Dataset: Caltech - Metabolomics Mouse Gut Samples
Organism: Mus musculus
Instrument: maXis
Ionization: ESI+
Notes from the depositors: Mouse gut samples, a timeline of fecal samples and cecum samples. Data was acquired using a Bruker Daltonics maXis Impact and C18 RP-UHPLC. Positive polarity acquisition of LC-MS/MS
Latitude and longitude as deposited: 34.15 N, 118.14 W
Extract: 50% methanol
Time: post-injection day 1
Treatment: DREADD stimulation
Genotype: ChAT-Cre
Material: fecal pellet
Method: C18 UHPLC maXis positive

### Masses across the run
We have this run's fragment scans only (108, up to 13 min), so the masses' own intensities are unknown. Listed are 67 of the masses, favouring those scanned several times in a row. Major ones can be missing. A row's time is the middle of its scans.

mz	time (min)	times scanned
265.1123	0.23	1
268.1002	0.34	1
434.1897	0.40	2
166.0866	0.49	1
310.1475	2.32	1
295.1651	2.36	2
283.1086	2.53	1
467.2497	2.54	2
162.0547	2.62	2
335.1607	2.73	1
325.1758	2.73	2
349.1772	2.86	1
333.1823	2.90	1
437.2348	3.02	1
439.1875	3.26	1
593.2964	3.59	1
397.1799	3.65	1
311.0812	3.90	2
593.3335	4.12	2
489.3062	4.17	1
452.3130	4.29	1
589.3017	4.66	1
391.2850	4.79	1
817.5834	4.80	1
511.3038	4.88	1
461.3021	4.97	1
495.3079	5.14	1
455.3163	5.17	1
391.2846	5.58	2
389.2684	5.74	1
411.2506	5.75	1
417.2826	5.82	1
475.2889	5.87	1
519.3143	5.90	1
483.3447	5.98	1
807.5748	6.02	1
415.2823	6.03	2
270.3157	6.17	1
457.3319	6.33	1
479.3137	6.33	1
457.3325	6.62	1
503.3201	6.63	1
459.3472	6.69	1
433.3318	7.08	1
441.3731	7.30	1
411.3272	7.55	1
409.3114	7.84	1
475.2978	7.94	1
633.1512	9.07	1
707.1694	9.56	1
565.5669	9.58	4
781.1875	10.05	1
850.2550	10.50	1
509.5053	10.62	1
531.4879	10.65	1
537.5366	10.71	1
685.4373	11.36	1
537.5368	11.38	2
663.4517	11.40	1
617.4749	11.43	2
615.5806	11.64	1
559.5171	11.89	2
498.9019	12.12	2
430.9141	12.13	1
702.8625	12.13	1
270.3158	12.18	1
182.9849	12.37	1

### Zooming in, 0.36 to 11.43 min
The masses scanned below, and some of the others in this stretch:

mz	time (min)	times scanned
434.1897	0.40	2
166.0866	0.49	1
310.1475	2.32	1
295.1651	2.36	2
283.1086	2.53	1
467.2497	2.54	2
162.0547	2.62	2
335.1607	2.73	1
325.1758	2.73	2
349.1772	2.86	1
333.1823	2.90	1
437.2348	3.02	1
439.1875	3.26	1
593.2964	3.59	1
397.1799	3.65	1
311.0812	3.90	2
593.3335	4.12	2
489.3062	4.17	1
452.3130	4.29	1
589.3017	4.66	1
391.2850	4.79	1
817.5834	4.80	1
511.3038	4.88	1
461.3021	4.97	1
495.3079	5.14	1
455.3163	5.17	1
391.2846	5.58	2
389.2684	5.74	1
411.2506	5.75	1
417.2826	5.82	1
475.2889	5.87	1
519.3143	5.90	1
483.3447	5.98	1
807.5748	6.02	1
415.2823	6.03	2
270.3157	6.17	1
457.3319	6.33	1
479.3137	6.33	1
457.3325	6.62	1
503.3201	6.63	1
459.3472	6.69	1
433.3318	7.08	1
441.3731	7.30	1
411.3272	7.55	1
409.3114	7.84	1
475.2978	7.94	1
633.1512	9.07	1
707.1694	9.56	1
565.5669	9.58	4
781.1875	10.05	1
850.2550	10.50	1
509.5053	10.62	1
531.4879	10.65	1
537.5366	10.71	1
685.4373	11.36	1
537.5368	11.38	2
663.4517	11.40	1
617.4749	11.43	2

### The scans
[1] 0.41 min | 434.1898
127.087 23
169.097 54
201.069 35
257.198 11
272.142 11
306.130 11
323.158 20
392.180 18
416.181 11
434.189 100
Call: C17H32N5O4S2+; most likely C17H31N5O4S2 as [M+H]+. No structure assigned. Class: Carboxylic acids and derivatives.
Peak assignments:
434.189 C17H32N5O4S2+ (precursor)
306.130 C12H24N3O2S2+
272.142 C12H22N3O2S+
169.097 C8H13N2O2+
127.087 C6H11N2O+

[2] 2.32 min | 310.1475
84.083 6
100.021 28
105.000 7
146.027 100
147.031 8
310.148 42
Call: Tentative composition C16H24NO3S+.
Ranked candidates for C16H23NO3S [M+H]+:
CCC(C)(C)c1ccc(OCC2NC(C(=O)O)CS2)cc1: 10%
Cc1ccc(C(C)(C)C)c(OCC2NC(C(=O)O)CS2)c1: 8%
not listed: 82%
Peak assignments:
310.148 C16H24NO3S+ (precursor)
146.027 C5H8NO2S+
105.000 C3H5O2S+
100.021 C4H6NS+

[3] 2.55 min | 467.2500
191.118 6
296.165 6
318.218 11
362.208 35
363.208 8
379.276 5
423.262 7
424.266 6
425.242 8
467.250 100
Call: Tentative composition C22H35N4O7+.
Ranked candidates for C22H34N4O7 [M+H]+:
CC(=O)NC(CCCCN=c1ccn(CCCCC(NC(C)=O)C(=O)O)c(C)c1O)C(=O)O: 23%
not listed: 77%
Peak assignments:
467.250 C22H35N4O7+ (precursor)
363.208 C16H31N2O7+
296.165 C19H22NO2+
191.118 C11H15N2O+

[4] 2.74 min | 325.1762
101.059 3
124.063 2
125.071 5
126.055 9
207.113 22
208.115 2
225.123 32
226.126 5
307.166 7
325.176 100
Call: C16H25N2O5+; most likely C16H24N2O5 as [M+H]+. No structure assigned. This scan alone may not settle the call.
Ranked candidates for C16H24N2O5 [M+H]+:
Z-DAP(BOC)-OL, CC(C)(C)OC(=O)NCC(CO)NC(=O)OCc1ccccc1: 9%
CC(C)(C)OC(=O)NC(CO)CNC(=O)OCc1ccccc1: 6%
not listed: 85%
Peak assignments:
325.176 C16H25N2O5+ (precursor)
307.166 C16H23N2O4+ (loss of H2O)
225.123 C11H17N2O3+
207.113 C11H15N2O2+
126.055 C6H8NO2+
125.071 C6H9N2O+
101.059 C5H9O2+

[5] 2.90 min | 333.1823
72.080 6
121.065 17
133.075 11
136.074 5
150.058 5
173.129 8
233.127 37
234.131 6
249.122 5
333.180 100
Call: Tentative composition C18H25N2O4+. This scan alone may not settle the call.
Peak assignments:
333.180 C18H25N2O4+ (precursor)
249.122 C13H17N2O3+ (loss of C5H8O)
233.127 C13H17N2O2+
136.074 C8H10NO+
133.075 C8H9N2+
121.065 C8H9O+
72.080 C4H10N+

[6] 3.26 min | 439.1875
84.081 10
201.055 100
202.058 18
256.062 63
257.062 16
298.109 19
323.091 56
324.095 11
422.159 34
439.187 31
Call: C24H27N2O6+; most likely C24H26N2O6 as [M+H]+. No structure assigned.
Peak assignments:
439.187 C24H27N2O6+ (precursor)
422.159 C24H24NO6+ (loss of NH3)
323.091 C19H15O5+
201.055 C12H9O3+
84.081 C5H10N+

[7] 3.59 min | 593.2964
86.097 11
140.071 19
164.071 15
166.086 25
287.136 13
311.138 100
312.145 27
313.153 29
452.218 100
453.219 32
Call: C32H41N4O7+; most likely C32H40N4O7 as [M+H]+. No structure assigned. Class: Tetrapyrroles and derivatives.
Peak assignments:
313.153 C18H21N2O3+
311.138 C18H19N2O3+
287.136 C16H19N2O3+
166.086 C9H12NO2+
140.071 C7H10NO2+

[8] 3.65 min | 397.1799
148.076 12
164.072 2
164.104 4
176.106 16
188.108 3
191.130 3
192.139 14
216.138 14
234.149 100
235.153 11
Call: Tentative composition C19H29N2O5S+.
Peak assignments:
234.149 C14H20NO2+
216.138 C14H18NO+
176.106 C11H14NO+
148.076 C9H10NO+

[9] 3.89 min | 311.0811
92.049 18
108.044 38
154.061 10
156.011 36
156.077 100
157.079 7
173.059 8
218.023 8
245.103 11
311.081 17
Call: Likely Sulfadimethoxine, COc1cc(NS(=O)(=O)c2ccc(N)cc2)nc(OC)n1 (C12H14N4O4S, [M+H]+). Class: Benzene and substituted derivatives.
Ranked candidates for C12H14N4O4S [M+H]+:
Sulfadimethoxine, COc1cc(NS(=O)(=O)c2ccc(N)cc2)nc(OC)n1: 79%
sulphamoprine, COc1cc(OC)nc(NS(=O)(=O)c2ccc(N)cc2)n1: 9%
Sulfadoxine, COc1ncnc(NS(=O)(=O)c2ccc(N)cc2)c1OC: 5%
not listed: 7%
Peak assignments:
311.081 C12H15N4O4S+ (precursor)
245.103 C12H13N4O2+ (loss of H2O2S)
218.023 C6H8N3O4S+ (loss of C6H7N)
156.077 C6H10N3O2+
156.011 C6H6NO2S+
154.061 C6H8N3O2+
108.044 C6H6NO+
92.049 C6H6N+

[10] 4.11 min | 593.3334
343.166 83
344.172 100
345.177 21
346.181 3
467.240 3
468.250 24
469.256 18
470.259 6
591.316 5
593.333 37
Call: C33H45N4O6+; most likely C33H44N4O6 as [M+H]+. No structure assigned. Class: Tetrapyrroles and derivatives.
Ranked candidates for C33H44N4O6 [M+H]+:
CCC1=C(C)C(=O)NC1CC1=NC(=Cc2[nH]c(CC3NC(=O)C(CC)C3C)c(C)c2CCC(=O)O)C(CCC(=O)O)=C1C (in silico): 12%
CCC=C(C)C(Cc1[nH]c(C=C2N=C(CC3NC(=O)C(C)=C3CC)C(C)=C2CCC(=O)O)c(CCC(=O)O)c1C)NC=O: 4%
not listed: 84%
Peak assignments:
593.333 C33H45N4O6+ (precursor)
469.256 C28H37O6+
344.172 C22H22N3O+

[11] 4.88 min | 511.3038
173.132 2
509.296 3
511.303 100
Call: Tentative composition C29H44NaO6+. This scan alone may not settle the call.

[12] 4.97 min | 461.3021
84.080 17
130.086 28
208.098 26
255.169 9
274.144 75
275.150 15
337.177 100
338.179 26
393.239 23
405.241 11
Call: C26H41N2O5+; most likely C26H40N2O5 as [M+H]+. No structure assigned.

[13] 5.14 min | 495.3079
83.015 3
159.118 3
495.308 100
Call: The ion is C29H44NaO5+. Another ion of the same compound would help confirm this.

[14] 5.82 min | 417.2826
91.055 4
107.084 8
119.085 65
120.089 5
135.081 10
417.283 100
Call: Tentative composition C20H42NaO7+. Another ion of the same compound would help confirm this.
Peak assignments:
417.283 C20H42NaO7+ (precursor)
135.081 C9H11O+
119.085 C9H11+
107.084 C8H11+
91.055 C7H7+

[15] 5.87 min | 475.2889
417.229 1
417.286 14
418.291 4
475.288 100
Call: C22H44NaO9+; most likely C22H44O9 as [M+Na]+. No structure assigned. This scan alone may not settle the call.
Ranked candidates for C22H44O9 [M+Na]+:
CCCCCCCCOCCOCCOCCOCCOCCOCCOCC(=O)O: 33%
not listed: 67%
Peak assignments:
475.288 C22H44NaO9+ (precursor)
417.286 C22H41O7+

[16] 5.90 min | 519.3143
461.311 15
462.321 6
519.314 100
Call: [M+Na]+ of C24H48O10; best candidate, uncertain: CCCCCCCCOCCOCCOCCOCCOCCOCCOCCOCC(=O)O.
Ranked candidates for C24H48O10 [M+Na]+:
CCCCCCCCOCCOCCOCCOCCOCCOCCOCCOCC(=O)O: 55%
not listed: 45%
Peak assignments:
519.314 C24H48NaO10+ (precursor)
461.311 C24H45O8+

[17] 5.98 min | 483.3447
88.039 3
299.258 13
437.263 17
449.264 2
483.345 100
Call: The ion is C29H48NaO4+. Another ion of the same compound would help confirm this.

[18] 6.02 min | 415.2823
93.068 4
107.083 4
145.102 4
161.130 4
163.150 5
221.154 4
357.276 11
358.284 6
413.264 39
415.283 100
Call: The ion is C24H40NaO4+.

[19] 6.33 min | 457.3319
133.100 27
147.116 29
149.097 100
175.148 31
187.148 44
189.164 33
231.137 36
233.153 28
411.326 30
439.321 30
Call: C29H45O4+; most likely C29H44O4 as [M+H]+. No structure assigned.
Ranked candidates for C29H44O4 [M+H]+:
30-Norhederagenin, C=C1CCC2(C(=O)O)CCC3(C)C(=CCC4C5(C)CCC(O)C(C)(CO)C5CCC43C)C2C1: 11%
CC(C)=CCCC1=C2C(CC3(C)C2CC(O)C2C4(C)CCC(O)C(C)C4CCC23C)OC1=O: 4%
not listed: 85%
Peak assignments:
439.321 C29H43O3+ (loss of H2O)
411.326 C28H43O2+ (loss of CH2O2)
233.153 C15H21O2+
231.137 C15H19O2+
189.164 C14H21+
187.148 C14H19+
175.148 C13H19+
147.116 C11H15+
133.100 C10H13+

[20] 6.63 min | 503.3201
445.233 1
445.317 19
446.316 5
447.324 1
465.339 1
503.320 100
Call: C24H48NaO9+; most likely C24H48O9 as [M+Na]+. No structure assigned. This scan alone may not settle the call.
Ranked candidates for C24H48O9 [M+Na]+:
CCCCCCCCCCOCCOCCOCCOCCOCCOCCOCC(=O)O: 33%
not listed: 67%
Peak assignments:
503.320 C24H48NaO9+ (precursor)
445.317 C24H45O7+

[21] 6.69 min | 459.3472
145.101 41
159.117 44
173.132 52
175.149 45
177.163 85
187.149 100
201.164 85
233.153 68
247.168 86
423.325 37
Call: C29H47O4+; most likely C29H46O4 as [M+H]+. No structure assigned. Class: Prenol lipids.
Peak assignments:
423.325 C29H43O2+ (loss of 2 H2O)
247.168 C16H23O2+
233.153 C15H21O2+
201.164 C15H21+
177.163 C13H21+
173.132 C13H17+
159.117 C12H15+
145.101 C11H13+

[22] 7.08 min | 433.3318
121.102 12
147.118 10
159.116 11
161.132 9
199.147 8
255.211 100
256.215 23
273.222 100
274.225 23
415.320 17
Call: The ion is C27H45O4+.

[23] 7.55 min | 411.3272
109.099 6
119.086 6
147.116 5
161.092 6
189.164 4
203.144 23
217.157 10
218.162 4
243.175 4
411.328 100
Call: By mass alone: 147.116 C11H15+, 119.086 C9H11+.

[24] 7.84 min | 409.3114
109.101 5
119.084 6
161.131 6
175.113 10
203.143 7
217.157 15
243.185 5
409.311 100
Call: Tentative composition C28H41O2+.
Ranked candidates for C28H40O2 [M+H]+:
CC1(C)CC(=O)C2=C(C1)C1=CCC3C(C)(CCC4C(C)(C)C(=O)CCC43C)C1CC2: 17%
CC1CC(=O)CC2(C)C1CCC1(C)C2CC=C2C3=C(CCC(C)(C)C3=O)CCC21C: 13%
not listed: 70%
Peak assignments:
409.311 C28H41O2+ (precursor)
217.157 C15H21O+
203.143 C14H19O+
161.131 C12H17+
119.084 C9H11+
109.101 C8H13+

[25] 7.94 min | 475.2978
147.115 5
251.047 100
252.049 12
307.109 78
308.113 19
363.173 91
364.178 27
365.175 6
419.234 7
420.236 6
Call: C28H44O4P+; most likely C28H43O4P as [M+H]+. No structure assigned. Class: Organic phosphoric acids and derivatives.
Peak assignments:
419.234 C24H36O4P+ (loss of C4H8)
363.173 C20H28O4P+
307.109 C16H20O4P+

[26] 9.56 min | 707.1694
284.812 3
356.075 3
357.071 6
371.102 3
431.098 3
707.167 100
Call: Likely siloxane background ion. This scan alone may not settle the call.

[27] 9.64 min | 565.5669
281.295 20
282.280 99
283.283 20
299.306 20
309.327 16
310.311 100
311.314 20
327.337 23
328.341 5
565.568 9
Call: [M+H]+ of C36H72N2O2; probably N-[2-(hexadecanoylamino)ethyl]octadecanamide, CCCCCCCCCCCCCCCCCC(=O)NCCNC(=O)CCCCCCCCCCCCCCC or a near isomer. Class: Fatty Acyls.
Peak assignments:
565.568 C36H73N2O2+ (precursor)
327.337 C20H43N2O+
310.311 C20H40NO+
309.327 C20H41N2+
299.306 C18H39N2O+
282.280 C18H36NO+
281.295 C18H37N2+

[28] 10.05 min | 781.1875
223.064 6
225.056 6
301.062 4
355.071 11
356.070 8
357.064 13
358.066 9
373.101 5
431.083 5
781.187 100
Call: Likely siloxane background ion.

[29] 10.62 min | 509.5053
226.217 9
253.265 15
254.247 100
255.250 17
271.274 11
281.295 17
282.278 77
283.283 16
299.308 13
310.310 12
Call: Tentatively N-[2-(tetradecanoylamino)ethyl]hexadecanamide, CCCCCCCCCCCCCCCC(=O)NCCNC(=O)CCCCCCCCCCCCC or a related isomer (C32H64N2O2, [M+H]+). Class: Fatty Acyls.
Peak assignments:
310.310 C20H40NO+
282.278 C18H36NO+
281.295 C18H37N2+
271.274 C16H35N2O+
254.247 C16H32NO+
253.265 C16H33N2+
226.217 C14H28NO+

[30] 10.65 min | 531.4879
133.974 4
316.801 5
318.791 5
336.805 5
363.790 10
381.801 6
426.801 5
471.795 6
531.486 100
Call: Appears at about the same time as scan 29, and the two masses fit one molecule, C32H64N2O2, as [M+H]+ there and [M+Na]+ here. That would make the ion C32H64N2NaO2+.

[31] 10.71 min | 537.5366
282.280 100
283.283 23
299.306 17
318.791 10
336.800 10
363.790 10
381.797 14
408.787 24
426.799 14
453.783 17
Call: The ion is C34H69N2O2+.

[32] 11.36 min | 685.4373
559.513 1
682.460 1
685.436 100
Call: The ion is C42H63NaO4P+. Another ion of the same compound would help confirm this.

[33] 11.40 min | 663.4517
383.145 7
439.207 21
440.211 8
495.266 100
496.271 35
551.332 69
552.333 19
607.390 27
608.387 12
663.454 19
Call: Putatively Tris(2,4-di-tert-butylphenyl)phosphate (C42H63O4P, [M+H]+): CC(C)(C)c1ccc(OP(=O)(Oc2ccc(C(C)(C)C)cc2C(C)(C)C)Oc2ccc(C(C)(C)C)cc2C(C)(C)C)c(C(C)(C)C)c1 Regioisomers cannot be ruled out by MS2. (Organic phosphoric acids and derivatives).
Peak assignments:
663.454 C42H64O4P+ (precursor)
607.390 C38H56O4P+ (loss of C4H8)
495.266 C30H40O4P+

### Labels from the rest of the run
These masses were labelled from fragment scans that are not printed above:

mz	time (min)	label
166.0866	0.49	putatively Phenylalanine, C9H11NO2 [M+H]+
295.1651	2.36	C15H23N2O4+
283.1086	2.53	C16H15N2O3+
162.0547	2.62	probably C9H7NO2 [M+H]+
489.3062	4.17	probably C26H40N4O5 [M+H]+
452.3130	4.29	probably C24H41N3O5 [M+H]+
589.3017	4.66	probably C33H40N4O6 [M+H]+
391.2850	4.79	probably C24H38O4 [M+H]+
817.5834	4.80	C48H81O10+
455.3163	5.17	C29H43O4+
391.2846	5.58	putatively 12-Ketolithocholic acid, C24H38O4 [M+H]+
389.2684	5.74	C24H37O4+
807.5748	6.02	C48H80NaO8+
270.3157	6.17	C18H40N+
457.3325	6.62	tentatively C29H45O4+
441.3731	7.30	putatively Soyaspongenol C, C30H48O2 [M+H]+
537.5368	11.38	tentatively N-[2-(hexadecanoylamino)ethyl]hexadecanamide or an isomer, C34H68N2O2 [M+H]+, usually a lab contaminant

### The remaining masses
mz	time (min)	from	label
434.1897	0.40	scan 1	probably C17H31N5O4S2 [M+H]+
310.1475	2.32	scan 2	tentatively C16H24NO3S+
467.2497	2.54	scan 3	tentatively C22H35N4O7+
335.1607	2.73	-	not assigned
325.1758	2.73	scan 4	probably C16H24N2O5 [M+H]+
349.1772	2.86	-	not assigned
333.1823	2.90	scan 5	tentatively C18H25N2O4+
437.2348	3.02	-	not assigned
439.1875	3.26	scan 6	probably C24H26N2O6 [M+H]+
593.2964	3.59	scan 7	probably C32H40N4O7 [M+H]+
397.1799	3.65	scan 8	tentatively C19H29N2O5S+
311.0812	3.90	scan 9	likely Sulfadimethoxine, C12H14N4O4S [M+H]+, often an added standard
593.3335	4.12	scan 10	probably C33H44N4O6 [M+H]+
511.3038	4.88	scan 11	tentatively C29H44NaO6+
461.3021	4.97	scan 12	probably C26H40N2O5 [M+H]+
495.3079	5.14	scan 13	probably C29H44NaO5+
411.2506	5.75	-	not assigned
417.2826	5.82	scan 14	tentatively C20H42NaO7+
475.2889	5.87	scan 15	probably C22H44O9 [M+Na]+
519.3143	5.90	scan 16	tentatively CCCCCCCCOCCOCCOCCOCCOCCOCCOCCOCC(=O)O, C24H48O10 [M+Na]+, usually a lab contaminant
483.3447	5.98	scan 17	probably C29H48NaO4+
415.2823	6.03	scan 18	probably C24H40NaO4+
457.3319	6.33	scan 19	probably C29H44O4 [M+H]+
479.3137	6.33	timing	probably [M+Na]+ of the molecule that gives 457.3319 (C29H44O4)
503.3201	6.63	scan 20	probably C24H48O9 [M+Na]+
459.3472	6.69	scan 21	probably C29H46O4 [M+H]+
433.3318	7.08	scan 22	probably C27H45O4+
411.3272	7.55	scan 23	not assigned
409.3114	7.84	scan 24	tentatively C28H41O2+
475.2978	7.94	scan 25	probably C28H43O4P [M+H]+
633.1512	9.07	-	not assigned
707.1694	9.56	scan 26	probably a siloxane background ion
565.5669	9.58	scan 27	likely N-[2-(hexadecanoylamino)ethyl]octadecanamide or an isomer, C36H72N2O2 [M+H]+, usually a lab contaminant
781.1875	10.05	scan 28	probably a siloxane background ion
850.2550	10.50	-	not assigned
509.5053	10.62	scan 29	tentatively N-[2-(tetradecanoylamino)ethyl]hexadecanamide or an isomer, C32H64N2O2 [M+H]+, usually a lab contaminant
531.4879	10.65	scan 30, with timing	probably [M+Na]+ of the molecule that gives 509.5053 (C32H64N2O2), usually a lab contaminant
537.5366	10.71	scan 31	probably C34H69N2O2+
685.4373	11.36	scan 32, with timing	probably [M+Na]+ of the molecule that gives 663.4517 (putatively Tris(2,4-di-tert-butylphenyl)phosphate), usually a lab contaminant
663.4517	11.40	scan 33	putatively Tris(2,4-di-tert-butylphenyl)phosphate, C42H63O4P [M+H]+, usually a lab contaminant
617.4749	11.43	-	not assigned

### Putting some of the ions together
- At 6.33 min, 2 masses probably come from one molecule, C29H44O4: 457.3319 [M+H]+ and 479.3137 [M+Na]+.
- At 10.62 min, 2 masses probably come from one molecule, tentatively N-[2-(tetradecanoylamino)ethyl]hexadecanamide or an isomer (C32H64N2O2), usually a lab contaminant: 509.5053 [M+H]+ and 531.4879 [M+Na]+.
- At 11.40 min, 2 masses probably come from one molecule, putatively Tris(2,4-di-tert-butylphenyl)phosphate (C42H63O4P), usually a lab contaminant: 663.4517 [M+H]+ and 685.4373 [M+Na]+.